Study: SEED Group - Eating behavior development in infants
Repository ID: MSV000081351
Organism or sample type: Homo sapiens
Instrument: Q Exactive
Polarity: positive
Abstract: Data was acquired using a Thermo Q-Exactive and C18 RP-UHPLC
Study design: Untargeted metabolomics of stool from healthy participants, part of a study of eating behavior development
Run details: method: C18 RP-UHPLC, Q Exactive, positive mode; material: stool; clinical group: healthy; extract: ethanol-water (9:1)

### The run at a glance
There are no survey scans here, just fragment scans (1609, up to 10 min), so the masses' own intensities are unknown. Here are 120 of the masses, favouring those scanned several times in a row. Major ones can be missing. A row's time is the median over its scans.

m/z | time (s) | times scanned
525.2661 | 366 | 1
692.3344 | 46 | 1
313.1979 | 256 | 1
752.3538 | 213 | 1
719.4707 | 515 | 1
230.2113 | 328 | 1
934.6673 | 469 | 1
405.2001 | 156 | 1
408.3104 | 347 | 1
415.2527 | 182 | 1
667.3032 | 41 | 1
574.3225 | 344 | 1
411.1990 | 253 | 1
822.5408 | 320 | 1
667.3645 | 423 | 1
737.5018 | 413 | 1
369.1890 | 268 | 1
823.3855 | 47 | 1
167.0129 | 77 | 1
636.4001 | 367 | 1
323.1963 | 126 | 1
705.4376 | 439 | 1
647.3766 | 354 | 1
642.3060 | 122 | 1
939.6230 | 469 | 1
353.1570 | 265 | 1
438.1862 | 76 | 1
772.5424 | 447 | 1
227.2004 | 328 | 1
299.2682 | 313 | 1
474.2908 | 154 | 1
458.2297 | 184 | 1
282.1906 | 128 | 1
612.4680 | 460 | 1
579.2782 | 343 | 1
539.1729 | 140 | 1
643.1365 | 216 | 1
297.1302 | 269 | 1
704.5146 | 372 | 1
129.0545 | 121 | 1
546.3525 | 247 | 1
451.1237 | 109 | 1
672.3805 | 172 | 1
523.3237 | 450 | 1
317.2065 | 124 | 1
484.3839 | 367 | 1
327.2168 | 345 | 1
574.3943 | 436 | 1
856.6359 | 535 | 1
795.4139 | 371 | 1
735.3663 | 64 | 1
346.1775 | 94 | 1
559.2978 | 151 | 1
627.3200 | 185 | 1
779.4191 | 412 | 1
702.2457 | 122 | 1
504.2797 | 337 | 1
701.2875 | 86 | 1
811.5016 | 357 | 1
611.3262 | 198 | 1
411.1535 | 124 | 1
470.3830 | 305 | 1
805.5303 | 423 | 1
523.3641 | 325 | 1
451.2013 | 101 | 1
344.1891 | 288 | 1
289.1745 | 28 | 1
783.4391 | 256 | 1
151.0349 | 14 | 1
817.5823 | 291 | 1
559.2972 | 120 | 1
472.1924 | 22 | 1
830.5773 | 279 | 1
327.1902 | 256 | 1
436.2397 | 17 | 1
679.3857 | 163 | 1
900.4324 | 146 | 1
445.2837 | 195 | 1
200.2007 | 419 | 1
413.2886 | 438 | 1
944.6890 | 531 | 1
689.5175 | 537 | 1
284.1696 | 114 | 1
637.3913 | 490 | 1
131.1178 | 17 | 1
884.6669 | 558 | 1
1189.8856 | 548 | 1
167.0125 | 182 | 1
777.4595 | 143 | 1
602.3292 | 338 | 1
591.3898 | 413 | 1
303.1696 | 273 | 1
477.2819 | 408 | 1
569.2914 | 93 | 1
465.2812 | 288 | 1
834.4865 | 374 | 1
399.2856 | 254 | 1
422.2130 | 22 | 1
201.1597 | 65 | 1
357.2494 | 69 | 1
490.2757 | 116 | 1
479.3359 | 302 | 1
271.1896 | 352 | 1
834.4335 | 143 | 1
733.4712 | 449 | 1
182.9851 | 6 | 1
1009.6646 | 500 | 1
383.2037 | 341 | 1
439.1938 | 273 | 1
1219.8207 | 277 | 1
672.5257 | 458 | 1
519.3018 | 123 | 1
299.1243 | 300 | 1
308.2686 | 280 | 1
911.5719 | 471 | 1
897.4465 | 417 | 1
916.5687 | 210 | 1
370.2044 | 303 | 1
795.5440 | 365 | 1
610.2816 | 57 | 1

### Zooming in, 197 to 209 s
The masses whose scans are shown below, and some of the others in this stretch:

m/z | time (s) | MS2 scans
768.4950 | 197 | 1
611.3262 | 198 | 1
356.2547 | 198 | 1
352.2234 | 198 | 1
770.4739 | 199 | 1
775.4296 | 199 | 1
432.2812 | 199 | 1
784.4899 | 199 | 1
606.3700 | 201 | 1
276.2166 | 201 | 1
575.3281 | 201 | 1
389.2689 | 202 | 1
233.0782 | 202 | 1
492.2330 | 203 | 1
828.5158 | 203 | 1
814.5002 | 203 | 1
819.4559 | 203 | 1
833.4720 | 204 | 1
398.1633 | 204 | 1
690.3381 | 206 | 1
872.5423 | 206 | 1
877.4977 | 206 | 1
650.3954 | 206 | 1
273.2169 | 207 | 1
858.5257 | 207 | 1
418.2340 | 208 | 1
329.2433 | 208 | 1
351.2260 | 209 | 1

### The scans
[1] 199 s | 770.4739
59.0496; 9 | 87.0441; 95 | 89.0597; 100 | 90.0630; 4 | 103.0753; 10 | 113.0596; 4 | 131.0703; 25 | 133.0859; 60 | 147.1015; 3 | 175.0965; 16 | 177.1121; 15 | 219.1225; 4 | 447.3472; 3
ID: Ion formula probably C33H72NO18+. Confidence 0.62.
Peak assignments: 59.0496: C3H7O+ | 87.0441: C4H7O2+ | 89.0597: C4H9O2+ | 103.0753: C5H11O2+ | 131.0703: C6H11O3+ | 175.0965: C8H15O4+ | 177.1121: C8H17O4+

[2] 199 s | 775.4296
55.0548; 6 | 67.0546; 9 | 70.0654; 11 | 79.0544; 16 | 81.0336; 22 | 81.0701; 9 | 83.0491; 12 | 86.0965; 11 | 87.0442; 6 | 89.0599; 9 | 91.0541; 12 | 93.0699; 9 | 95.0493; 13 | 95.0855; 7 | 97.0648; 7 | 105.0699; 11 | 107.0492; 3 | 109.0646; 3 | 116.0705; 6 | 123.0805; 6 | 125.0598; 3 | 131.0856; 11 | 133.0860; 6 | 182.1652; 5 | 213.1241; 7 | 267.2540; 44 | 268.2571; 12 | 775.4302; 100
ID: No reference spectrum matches. No confident formula. Low-mass fragments fit 131.0856 C10H11+, 125.0598 C7H9O2+, 123.0805 C8H11O+, 116.0705 C5H10NO2+, 107.0492 C7H7O+, 105.0699 C8H9+, 97.0648 C6H9O+, 95.0855 C7H11+, 95.0493 C6H7O+, 93.0699 C7H9+, 91.0541 C7H7+, 89.0599 C4H9O2+, 87.0442 C4H7O2+, 86.0965 C5H12N+, 83.0491 C5H7O+, 81.0701 C6H9+, 81.0336 C5H5O+, 79.0544 C6H7+, 70.0654 C4H8N+, 67.0546 C5H7+, 55.0548 C4H7+. Often a marker: 91.0541 (benzyl or tropylium), 89.0599 (polyethylene glycol unit), 86.0965 (leucine or isoleucine immonium); isomers are possible.

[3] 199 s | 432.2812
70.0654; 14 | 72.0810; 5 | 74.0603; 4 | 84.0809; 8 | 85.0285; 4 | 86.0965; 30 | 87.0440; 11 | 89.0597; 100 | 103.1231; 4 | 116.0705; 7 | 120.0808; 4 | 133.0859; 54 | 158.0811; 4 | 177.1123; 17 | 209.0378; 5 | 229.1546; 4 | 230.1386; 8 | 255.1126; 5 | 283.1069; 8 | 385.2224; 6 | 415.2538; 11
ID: Ion formula C18H42NO10+; adduct and structure open. Confidence 1.00. Class: Organooxygen compounds.
Peak assignments: 87.0440: C4H7O2+ | 89.0597: C4H9O2+ | 158.0811: C7H12NO3+ | 177.1123: C8H17O4+ | 230.1386: C11H20NO4+ | 415.2538: C18H39O10+ (loss of NH3)

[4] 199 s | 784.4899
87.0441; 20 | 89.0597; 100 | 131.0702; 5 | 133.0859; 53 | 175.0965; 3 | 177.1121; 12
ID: Likely HO-PEG17-OH, OCCOCCOCCOCCOCCOCCOCCOCCOCCOCCOCCOCCOCCOCCOCCOCCOCCO (C34H70O18, [M+NH4]+). Confidence 0.87. Class: Organooxygen compounds.
Peak assignments: 87.0441: C4H7O2+ | 89.0597: C4H9O2+ (piece *CCOCCO) | 131.0702: C6H11O3+ | 177.1121: C8H17O4+ (piece *CCOCCOCCOCCO)
Structure candidates for C34H70O18 [M+NH4]+, most likely first: 0.87 HO-PEG17-OH, OCCOCCOCCOCCOCCOCCOCCOCCOCCOCCOCCOCCOCCOCCOCCOCCOCCO | 0.13 none of these

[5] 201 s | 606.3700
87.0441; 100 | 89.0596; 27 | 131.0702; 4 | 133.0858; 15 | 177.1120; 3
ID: Ion C26H56NO14+, likely [M+NH4]+ of C26H52O14; structure open. Confidence 1.00. Class: Carboxylic acids and derivatives.
Peak assignments: 87.0441: C4H7O2+ | 89.0596: C4H9O2+ | 131.0702: C6H11O3+
Structure candidates for C26H52O14 [M+NH4]+, most likely first: 0.23 CC(=O)OCCOCCOCCOCCOCCOCCOCCOCCOCCOCCOCCOCCO (in silico) | 0.77 none of these

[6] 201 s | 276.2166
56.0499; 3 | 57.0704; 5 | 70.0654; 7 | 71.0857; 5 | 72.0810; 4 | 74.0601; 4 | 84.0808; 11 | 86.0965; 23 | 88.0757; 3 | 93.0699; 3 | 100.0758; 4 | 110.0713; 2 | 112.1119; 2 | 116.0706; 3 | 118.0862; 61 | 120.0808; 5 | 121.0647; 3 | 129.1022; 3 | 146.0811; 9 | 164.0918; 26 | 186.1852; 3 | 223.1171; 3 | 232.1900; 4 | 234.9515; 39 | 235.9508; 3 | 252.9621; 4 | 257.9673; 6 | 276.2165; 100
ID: Ion C14H30NO4+, likely [M]+ of C14H30NO4; structure open. Confidence 0.82.
Peak assignments: 56.0499: C3H6N+ | 57.0704: C4H9+ | 70.0654: C4H8N+ | 71.0857: C5H11+ | 72.0810: C4H10N+ | 74.0601: C3H8NO+ | 84.0808: C5H10N+ | 86.0965: C5H12N+ | 88.0757: C4H10NO+ | 93.0699: C7H9+ | 100.0758: C5H10NO+ | 112.1119: C7H14N+ | 116.0706: C5H10NO2+ | 118.0862: C5H12NO2+ | 120.0808: C8H10N+ | 121.0647: C8H9O+ | 146.0811: C6H12NO3+ | 164.0918: C6H14NO4+ | 186.1852: C11H24NO+ (loss of C3H6O3) | 232.1900: C12H26NO3+ (loss of C2H4O) | 276.2165: C14H30NO4+ (precursor)
Structure candidates for C14H30NO4 [M]+, most likely first: 0.19 CCCCCCCC[N+](CCO)(CCO)CC(=O)O (in silico) | 0.81 none of these

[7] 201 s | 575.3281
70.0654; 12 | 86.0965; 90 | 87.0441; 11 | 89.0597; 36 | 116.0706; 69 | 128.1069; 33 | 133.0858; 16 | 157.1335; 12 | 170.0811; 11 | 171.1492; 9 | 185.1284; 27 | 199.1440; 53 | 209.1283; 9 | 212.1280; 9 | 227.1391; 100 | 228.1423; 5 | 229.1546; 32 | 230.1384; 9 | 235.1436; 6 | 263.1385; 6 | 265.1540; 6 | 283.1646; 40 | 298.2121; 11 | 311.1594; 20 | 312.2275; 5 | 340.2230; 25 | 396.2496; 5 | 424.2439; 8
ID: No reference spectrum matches. Formula candidates: C26H47N4O10+, score 0.08. Low-mass fragments fit 171.1492 C9H19N2O+, 170.0811 C8H12NO3+, 157.1335 C8H17N2O+, 128.1069 C7H14NO+, 116.0706 C5H10NO2+, 89.0597 C4H9O2+, 87.0441 C4H7O2+, 86.0965 C5H12N+, 70.0654 C4H8N+. Often a marker: 89.0597 (polyethylene glycol unit), 86.0965 (leucine or isoleucine immonium); isomers are possible.

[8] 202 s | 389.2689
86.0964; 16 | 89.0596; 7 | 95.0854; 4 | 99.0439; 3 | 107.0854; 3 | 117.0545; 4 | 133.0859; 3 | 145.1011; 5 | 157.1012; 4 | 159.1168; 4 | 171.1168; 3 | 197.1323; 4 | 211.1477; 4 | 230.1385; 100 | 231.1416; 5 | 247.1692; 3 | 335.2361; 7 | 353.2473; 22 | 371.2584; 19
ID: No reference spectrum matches. No confident formula. Neutral losses: H2O to 371.2584, 2 H2O to 353.2473. Low-mass fragments fit 89.0596 C4H9O2+, 86.0964 C5H12N+. Often a marker: 86.0964 (leucine or isoleucine immonium); isomers are possible.

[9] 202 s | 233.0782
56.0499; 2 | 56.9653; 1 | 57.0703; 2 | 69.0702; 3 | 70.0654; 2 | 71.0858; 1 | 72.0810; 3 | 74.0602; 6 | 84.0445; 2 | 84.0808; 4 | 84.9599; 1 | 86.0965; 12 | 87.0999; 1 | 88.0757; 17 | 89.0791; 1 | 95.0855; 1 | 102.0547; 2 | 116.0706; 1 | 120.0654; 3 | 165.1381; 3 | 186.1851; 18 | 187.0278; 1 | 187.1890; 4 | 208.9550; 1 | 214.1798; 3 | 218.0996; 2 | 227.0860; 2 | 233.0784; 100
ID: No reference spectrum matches. No confident formula. Low-mass fragments fit 120.0654 C4H10NO3+, 116.0706 C5H10NO2+, 102.0547 C4H8NO2+, 95.0855 C7H11+, 88.0757 C4H10NO+, 86.0965 C5H12N+, 84.0808 C5H10N+, 84.0445 C4H6NO+, 74.0602 C3H8NO+, 72.0810 C4H10N+, 71.0858 C5H11+, 70.0654 C4H8N+, 69.0702 C5H9+, 57.0703 C4H9+, 56.0499 C3H6N+. Often a marker: 86.0965 (leucine or isoleucine immonium), 84.0808 (lysine or pipecolate immonium); isomers are possible.

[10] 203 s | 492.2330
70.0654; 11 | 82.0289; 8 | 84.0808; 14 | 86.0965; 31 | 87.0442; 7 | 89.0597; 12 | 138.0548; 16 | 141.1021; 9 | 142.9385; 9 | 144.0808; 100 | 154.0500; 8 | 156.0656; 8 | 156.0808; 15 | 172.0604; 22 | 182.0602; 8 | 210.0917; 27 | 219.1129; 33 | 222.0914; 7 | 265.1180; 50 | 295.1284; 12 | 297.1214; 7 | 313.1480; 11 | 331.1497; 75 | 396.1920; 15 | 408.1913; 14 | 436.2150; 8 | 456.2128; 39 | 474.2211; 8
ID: Ion C24H34N3O8+, likely [M+H]+ of C24H33N3O8; structure open. Confidence 0.92. Class: Carboxylic acids and derivatives.
Peak assignments: 70.0654: C4H8N+ | 82.0289: C4H4NO+ | 84.0808: C5H10N+ | 86.0965: C5H12N+ | 87.0442: C4H7O2+ | 89.0597: C4H9O2+ | 138.0548: C7H8NO2+ | 141.1021: C7H13N2O+ | 144.0808: C10H10N+ | 154.0500: C7H8NO3+ | 156.0656: C7H10NO3+ | 156.0808: C11H10N+ | 172.0604: C7H10NO4+ | 182.0602: C12H8NO+ | 210.0917: C14H12NO+ | 219.1129: C12H15N2O2+ | 222.0914: C15H12NO+ | 265.1180: C13H17N2O4+ | 295.1284: C14H19N2O5+ | 331.1497: C14H23N2O7+ | 396.1920: C22H26N3O4+ | 408.1913: C23H26N3O4+ | 456.2128: C24H30N3O6+ (loss of 2 H2O)

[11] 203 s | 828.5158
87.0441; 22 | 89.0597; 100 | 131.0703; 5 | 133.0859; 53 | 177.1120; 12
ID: Likely OCCOCCOCCOCCOCCOCCOCCOCCOCCOCCOCCOCCOCCOCCOCCOCCOCCOCCO (C36H74O19, [M+NH4]+). Confidence 0.70. Class: Organooxygen compounds.
Peak assignments: 87.0441: C4H7O2+ | 89.0597: C4H9O2+ (piece *CCOCCO) | 131.0703: C6H11O3+ | 177.1120: C8H17O4+ (piece *CCOCCOCCOCCO)
Structure candidates for C36H74O19 [M+NH4]+, most likely first: 0.70 OCCOCCOCCOCCOCCOCCOCCOCCOCCOCCOCCOCCOCCOCCOCCOCCOCCOCCO | 0.30 none of these

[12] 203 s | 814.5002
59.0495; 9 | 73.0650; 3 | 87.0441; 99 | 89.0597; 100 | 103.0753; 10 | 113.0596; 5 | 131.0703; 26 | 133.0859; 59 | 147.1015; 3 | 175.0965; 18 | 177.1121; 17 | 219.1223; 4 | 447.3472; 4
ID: Ion C35H76NO19+, likely [M+NH4]+ of C35H72O19; structure open. This scan alone may not settle the call. Confidence 0.84.
Peak assignments: 59.0495: C3H7O+ | 87.0441: C4H7O2+ | 89.0597: C4H9O2+ | 103.0753: C5H11O2+ | 113.0596: C6H9O2+ | 131.0703: C6H11O3+ | 175.0965: C8H15O4+ | 177.1121: C8H17O4+ | 219.1223: C10H19O5+
Structure candidates for C35H72O19 [M+NH4]+, most likely first: 0.06 OCCOCCOCCOCCOCCOCCOCCOCCOCCOCCOCCOCCOCCOCCOCCOCCOCC(O)CO (in silico) | 0.04 OCCOCCOCCOCCOCC(COCCOCCOCCO)(COCCOCCOCCOCCO)COCCOCCOCCOCCO | 0.90 none of these

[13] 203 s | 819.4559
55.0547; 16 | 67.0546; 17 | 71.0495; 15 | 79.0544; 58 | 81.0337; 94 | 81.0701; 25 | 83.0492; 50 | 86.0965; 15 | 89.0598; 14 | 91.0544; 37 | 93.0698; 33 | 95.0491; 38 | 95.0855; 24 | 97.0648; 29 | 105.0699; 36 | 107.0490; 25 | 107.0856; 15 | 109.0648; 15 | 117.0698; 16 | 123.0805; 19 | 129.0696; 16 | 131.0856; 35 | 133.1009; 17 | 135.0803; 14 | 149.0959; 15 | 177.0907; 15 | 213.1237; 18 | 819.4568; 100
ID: Elutes with scan 12, and the two masses fit one molecule, C35H72O19, as [M+NH4]+ there and [M+Na]+ here. From this scan alone: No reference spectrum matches. No confident formula. Low-mass fragments fit 131.0856 C10H11+, 129.0696 C10H9+, 123.0805 C8H11O+, 117.0698 C9H9+, 109.0648 C7H9O+, 107.0856 C8H11+, 107.0490 C7H7O+, 105.0699 C8H9+, 97.0648 C6H9O+, 95.0855 C7H11+, 95.0491 C6H7O+, 93.0698 C7H9+, 91.0544 C7H7+, 89.0598 C4H9O2+, 86.0965 C5H12N+, 83.0492 C5H7O+, 81.0701 C6H9+, 81.0337 C5H5O+, 79.0544 C6H7+, 71.0495 C4H7O+, 67.0546 C5H7+, 55.0547 C4H7+. Often a marker: 91.0544 (benzyl or tropylium), 89.0598 (polyethylene glycol unit), 86.0965 (leucine or isoleucine immonium); isomers are possible.

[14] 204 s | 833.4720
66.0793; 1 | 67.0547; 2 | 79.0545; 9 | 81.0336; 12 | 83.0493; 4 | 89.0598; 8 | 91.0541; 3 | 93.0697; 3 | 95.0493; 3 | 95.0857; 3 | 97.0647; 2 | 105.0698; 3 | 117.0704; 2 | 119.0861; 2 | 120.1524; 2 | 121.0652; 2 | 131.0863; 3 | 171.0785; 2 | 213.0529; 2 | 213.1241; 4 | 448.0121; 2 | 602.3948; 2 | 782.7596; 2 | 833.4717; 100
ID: Comes out with scan 11, and the two masses fit one molecule, C36H74O19, as [M+NH4]+ there and [M+Na]+ here. Tentatively OCCOCCOCCOCCOCCOCCOCCOCCOCCOCCOCCOCCOCCOCCOCCOCCOCCOCCO (C36H74O19, [M+Na]+). Confidence 0.64. Class: Organooxygen compounds. Another ion of the same compound would help confirm this.
Peak assignments: 67.0547: C5H7+ | 79.0545: C6H7+ | 81.0336: C5H5O+ | 83.0493: C5H7O+ | 89.0598: C4H9O2+ | 91.0541: C7H7+ | 93.0697: C7H9+ | 95.0493: C6H7O+ | 95.0857: C7H11+ | 97.0647: C6H9O+ | 105.0698: C8H9+ | 117.0704: C9H9+ | 119.0861: C9H11+ | 121.0652: C8H9O+ | 131.0863: C10H11+ | 833.4717: C36H74NaO19+ (precursor)

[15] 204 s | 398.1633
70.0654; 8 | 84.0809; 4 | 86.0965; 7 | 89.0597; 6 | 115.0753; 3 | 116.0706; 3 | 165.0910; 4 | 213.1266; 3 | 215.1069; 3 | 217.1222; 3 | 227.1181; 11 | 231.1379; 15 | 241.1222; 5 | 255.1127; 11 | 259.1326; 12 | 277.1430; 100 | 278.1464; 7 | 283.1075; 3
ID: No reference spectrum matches. No confident formula. Low-mass fragments fit 89.0597 C4H9O2+, 86.0965 C5H12N+, 70.0654 C4H8N+.

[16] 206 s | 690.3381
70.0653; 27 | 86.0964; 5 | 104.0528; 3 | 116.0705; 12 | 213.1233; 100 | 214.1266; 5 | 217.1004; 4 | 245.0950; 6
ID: Ion formula C30H52N5O11S+; adduct and structure open. Confidence 0.91.
Peak assignments: 70.0653: C4H8N+ | 86.0964: C5H12N+ | 116.0705: C5H10NO2+ | 213.1233: C10H17N2O3+

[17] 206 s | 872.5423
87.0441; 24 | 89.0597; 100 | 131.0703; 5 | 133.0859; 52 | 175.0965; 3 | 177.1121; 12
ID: Likely OCCOCCOCCOCCOCCOCCOCCOCCOCCOCCOCCOCCOCCOCCOCCOCCOCCOCCOCCO (C38H78O20, [M+NH4]+). Confidence 0.73. Class: Organooxygen compounds.
Peak assignments: 87.0441: C4H7O2+ | 89.0597: C4H9O2+ (piece *CCOCCO) | 131.0703: C6H11O3+ | 177.1121: C8H17O4+ (piece *CCOCCOCCOCCO)
Structure candidates for C38H78O20 [M+NH4]+, most likely first: 0.73 OCCOCCOCCOCCOCCOCCOCCOCCOCCOCCOCCOCCOCCOCCOCCOCCOCCOCCOCCO | 0.27 none of these

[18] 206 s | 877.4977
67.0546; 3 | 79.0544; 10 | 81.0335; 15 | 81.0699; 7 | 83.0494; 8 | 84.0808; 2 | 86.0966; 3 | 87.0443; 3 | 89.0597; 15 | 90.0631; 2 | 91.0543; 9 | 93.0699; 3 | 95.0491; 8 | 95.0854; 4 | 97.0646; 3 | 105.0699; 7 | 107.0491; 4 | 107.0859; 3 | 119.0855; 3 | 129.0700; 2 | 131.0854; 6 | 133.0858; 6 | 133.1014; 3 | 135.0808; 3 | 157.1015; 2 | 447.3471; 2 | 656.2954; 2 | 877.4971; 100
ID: Comes out with scan 17, and together they fit one molecule, C38H78O20, as [M+NH4]+ there and [M+Na]+ here. Without that clue: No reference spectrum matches. No confident formula. Low-mass fragments fit 157.1015 C12H13+, 135.0808 C9H11O+, 131.0854 C10H11+, 129.0700 C10H9+, 119.0855 C9H11+, 107.0859 C8H11+, 107.0491 C7H7O+, 105.0699 C8H9+, 95.0854 C7H11+, 95.0491 C6H7O+, 93.0699 C7H9+, 91.0543 C7H7+, 89.0597 C4H9O2+, 87.0443 C4H7O2+, 86.0966 C5H12N+, 84.0808 C5H10N+, 83.0494 C5H7O+, 81.0699 C6H9+, 81.0335 C5H5O+, 79.0544 C6H7+, 67.0546 C5H7+. Often a marker: 91.0543 (benzyl or tropylium), 89.0597 (polyethylene glycol unit), 86.0966 (leucine or isoleucine immonium); isomers are possible.

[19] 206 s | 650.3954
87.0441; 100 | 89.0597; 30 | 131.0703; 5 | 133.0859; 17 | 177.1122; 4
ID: Likely CC(=O)OCCOCCOCCOCCOCCOCCOCCOCCOCCOCCOCCOCCOCCO (C28H56O15, [M+NH4]+). Confidence 0.75. Class: Carboxylic acids and derivatives.
Peak assignments: 87.0441: C4H7O2+ | 89.0597: C4H9O2+ | 131.0703: C6H11O3+ | 177.1122: C8H17O4+
Structure candidates for C28H56O15 [M+NH4]+, most likely first: 0.75 CC(=O)OCCOCCOCCOCCOCCOCCOCCOCCOCCOCCOCCOCCOCCO | 0.25 none of these

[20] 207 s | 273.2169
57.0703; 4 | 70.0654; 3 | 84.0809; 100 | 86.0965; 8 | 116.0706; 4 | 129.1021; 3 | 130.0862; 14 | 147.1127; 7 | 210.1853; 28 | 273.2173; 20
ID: Level 2: Lys-C8:0 | C14H28N2O3 | [M+H]+ | O=C(O)C(CCCCN)NC(=O)CCCCCCC.
Peak assignments: 57.0703: C4H9+ (piece *CCCC) | 84.0809: C5H10N+ | 86.0965: C5H12N+ | 129.1021: C6H13N2O+ | 130.0862: C6H12NO2+ (piece *C(CCCCN)C(=O)O) | 147.1127: C6H15N2O2+ (piece *NC(CCCCN)C(=O)O) | 210.1853: C13H24NO+ (loss of CH5NO2) | 273.2173: C14H29N2O3+ (precursor)

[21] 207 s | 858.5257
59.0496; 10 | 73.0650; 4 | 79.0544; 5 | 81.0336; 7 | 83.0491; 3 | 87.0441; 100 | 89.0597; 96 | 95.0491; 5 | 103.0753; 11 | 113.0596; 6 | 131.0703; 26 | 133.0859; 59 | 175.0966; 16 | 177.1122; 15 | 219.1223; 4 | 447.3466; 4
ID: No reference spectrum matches. No confident formula. Low-mass fragments fit 131.0703 C6H11O3+, 113.0596 C6H9O2+, 103.0753 C5H11O2+, 89.0597 C4H9O2+, 87.0441 C4H7O2+, 81.0336 C5H5O+, 59.0496 C3H7O+. Often a marker: 89.0597 (polyethylene glycol unit); isomers are possible.

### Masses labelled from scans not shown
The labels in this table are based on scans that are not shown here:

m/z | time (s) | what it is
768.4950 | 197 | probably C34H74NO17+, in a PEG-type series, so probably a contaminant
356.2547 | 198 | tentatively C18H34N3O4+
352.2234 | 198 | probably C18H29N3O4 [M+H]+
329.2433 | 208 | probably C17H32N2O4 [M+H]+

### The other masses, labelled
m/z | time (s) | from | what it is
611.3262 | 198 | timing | probably [M+Na]+ of the molecule that gives 606.3700 (C26H52O14), in a PEG-type series, so probably a contaminant
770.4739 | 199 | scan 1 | tentatively C33H72NO18+
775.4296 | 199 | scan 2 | unknown
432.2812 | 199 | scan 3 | C18H42NO10+
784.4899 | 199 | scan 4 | likely HO-PEG17-OH, C34H70O18 [M+NH4]+, usually a lab contaminant
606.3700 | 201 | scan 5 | probably C26H52O14 [M+NH4]+, in a PEG-type series, so probably a contaminant
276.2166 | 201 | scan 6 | probably C14H30NO4 [M]+
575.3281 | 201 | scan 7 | unknown
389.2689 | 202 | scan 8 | unknown
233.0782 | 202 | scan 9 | unknown
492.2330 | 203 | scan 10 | probably C24H33N3O8 [M+H]+
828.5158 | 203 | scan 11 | likely OCCOCCOCCOCCOCCOCCOCCOCCOCCOCCOCCOCCOCCOCCOCCOCCOCCOCCO, C36H74O19 [M+NH4]+, usually a lab contaminant
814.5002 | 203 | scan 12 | probably C35H72O19 [M+NH4]+
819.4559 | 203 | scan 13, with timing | probably [M+Na]+ of the molecule that gives 814.5002 (C35H72O19)
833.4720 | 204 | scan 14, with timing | probably [M+Na]+ of the molecule that gives 828.5158 (C36H74O19), usually a lab contaminant
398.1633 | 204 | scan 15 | unknown
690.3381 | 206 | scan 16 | C30H52N5O11S+
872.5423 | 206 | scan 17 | likely OCCOCCOCCOCCOCCOCCOCCOCCOCCOCCOCCOCCOCCOCCOCCOCCOCCOCCOCCO, C38H78O20 [M+NH4]+, usually a lab contaminant
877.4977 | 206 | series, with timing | probably [M+Na]+ of the molecule that gives 872.5423 (C38H78O20), usually a lab contaminant
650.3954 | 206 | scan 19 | likely CC(=O)OCCOCCOCCOCCOCCOCCOCCOCCOCCOCCOCCOCCOCCO, C28H56O15 [M+NH4]+, usually a lab contaminant
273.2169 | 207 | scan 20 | putatively Lys-C8:0, C14H28N2O3 [M+H]+
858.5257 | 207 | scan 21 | unknown
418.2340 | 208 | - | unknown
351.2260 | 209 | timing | probably [M+Na]+ of the molecule that gives 329.2433 (C17H32N2O4)

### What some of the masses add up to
- At 201 s, 2 masses probably come from one molecule, C26H52O14, in a PEG-type series, so probably a contaminant: 606.3700 [M+NH4]+ and 611.3262 [M+Na]+.
- At 203 s, 2 masses probably come from one molecule, likely OCCOCCOCCOCCOCCOCCOCCOCCOCCOCCOCCOCCOCCOCCOCCOCCOCCOCCO (C36H74O19), usually a lab contaminant: 828.5158 [M+NH4]+ and 833.4720 [M+Na]+.
- At 203 s, 2 masses probably come from one molecule, C35H72O19: 814.5002 [M+NH4]+ and 819.4559 [M+Na]+.
- At 206 s, 2 masses probably come from one molecule, likely OCCOCCOCCOCCOCCOCCOCCOCCOCCOCCOCCOCCOCCOCCOCCOCCOCCOCCOCCO (C38H78O20), usually a lab contaminant: 872.5423 [M+NH4]+ and 877.4977 [M+Na]+.
- At 208 s, 2 masses probably come from one molecule, C17H32N2O4: 329.2433 [M+H]+ and 351.2260 [M+Na]+.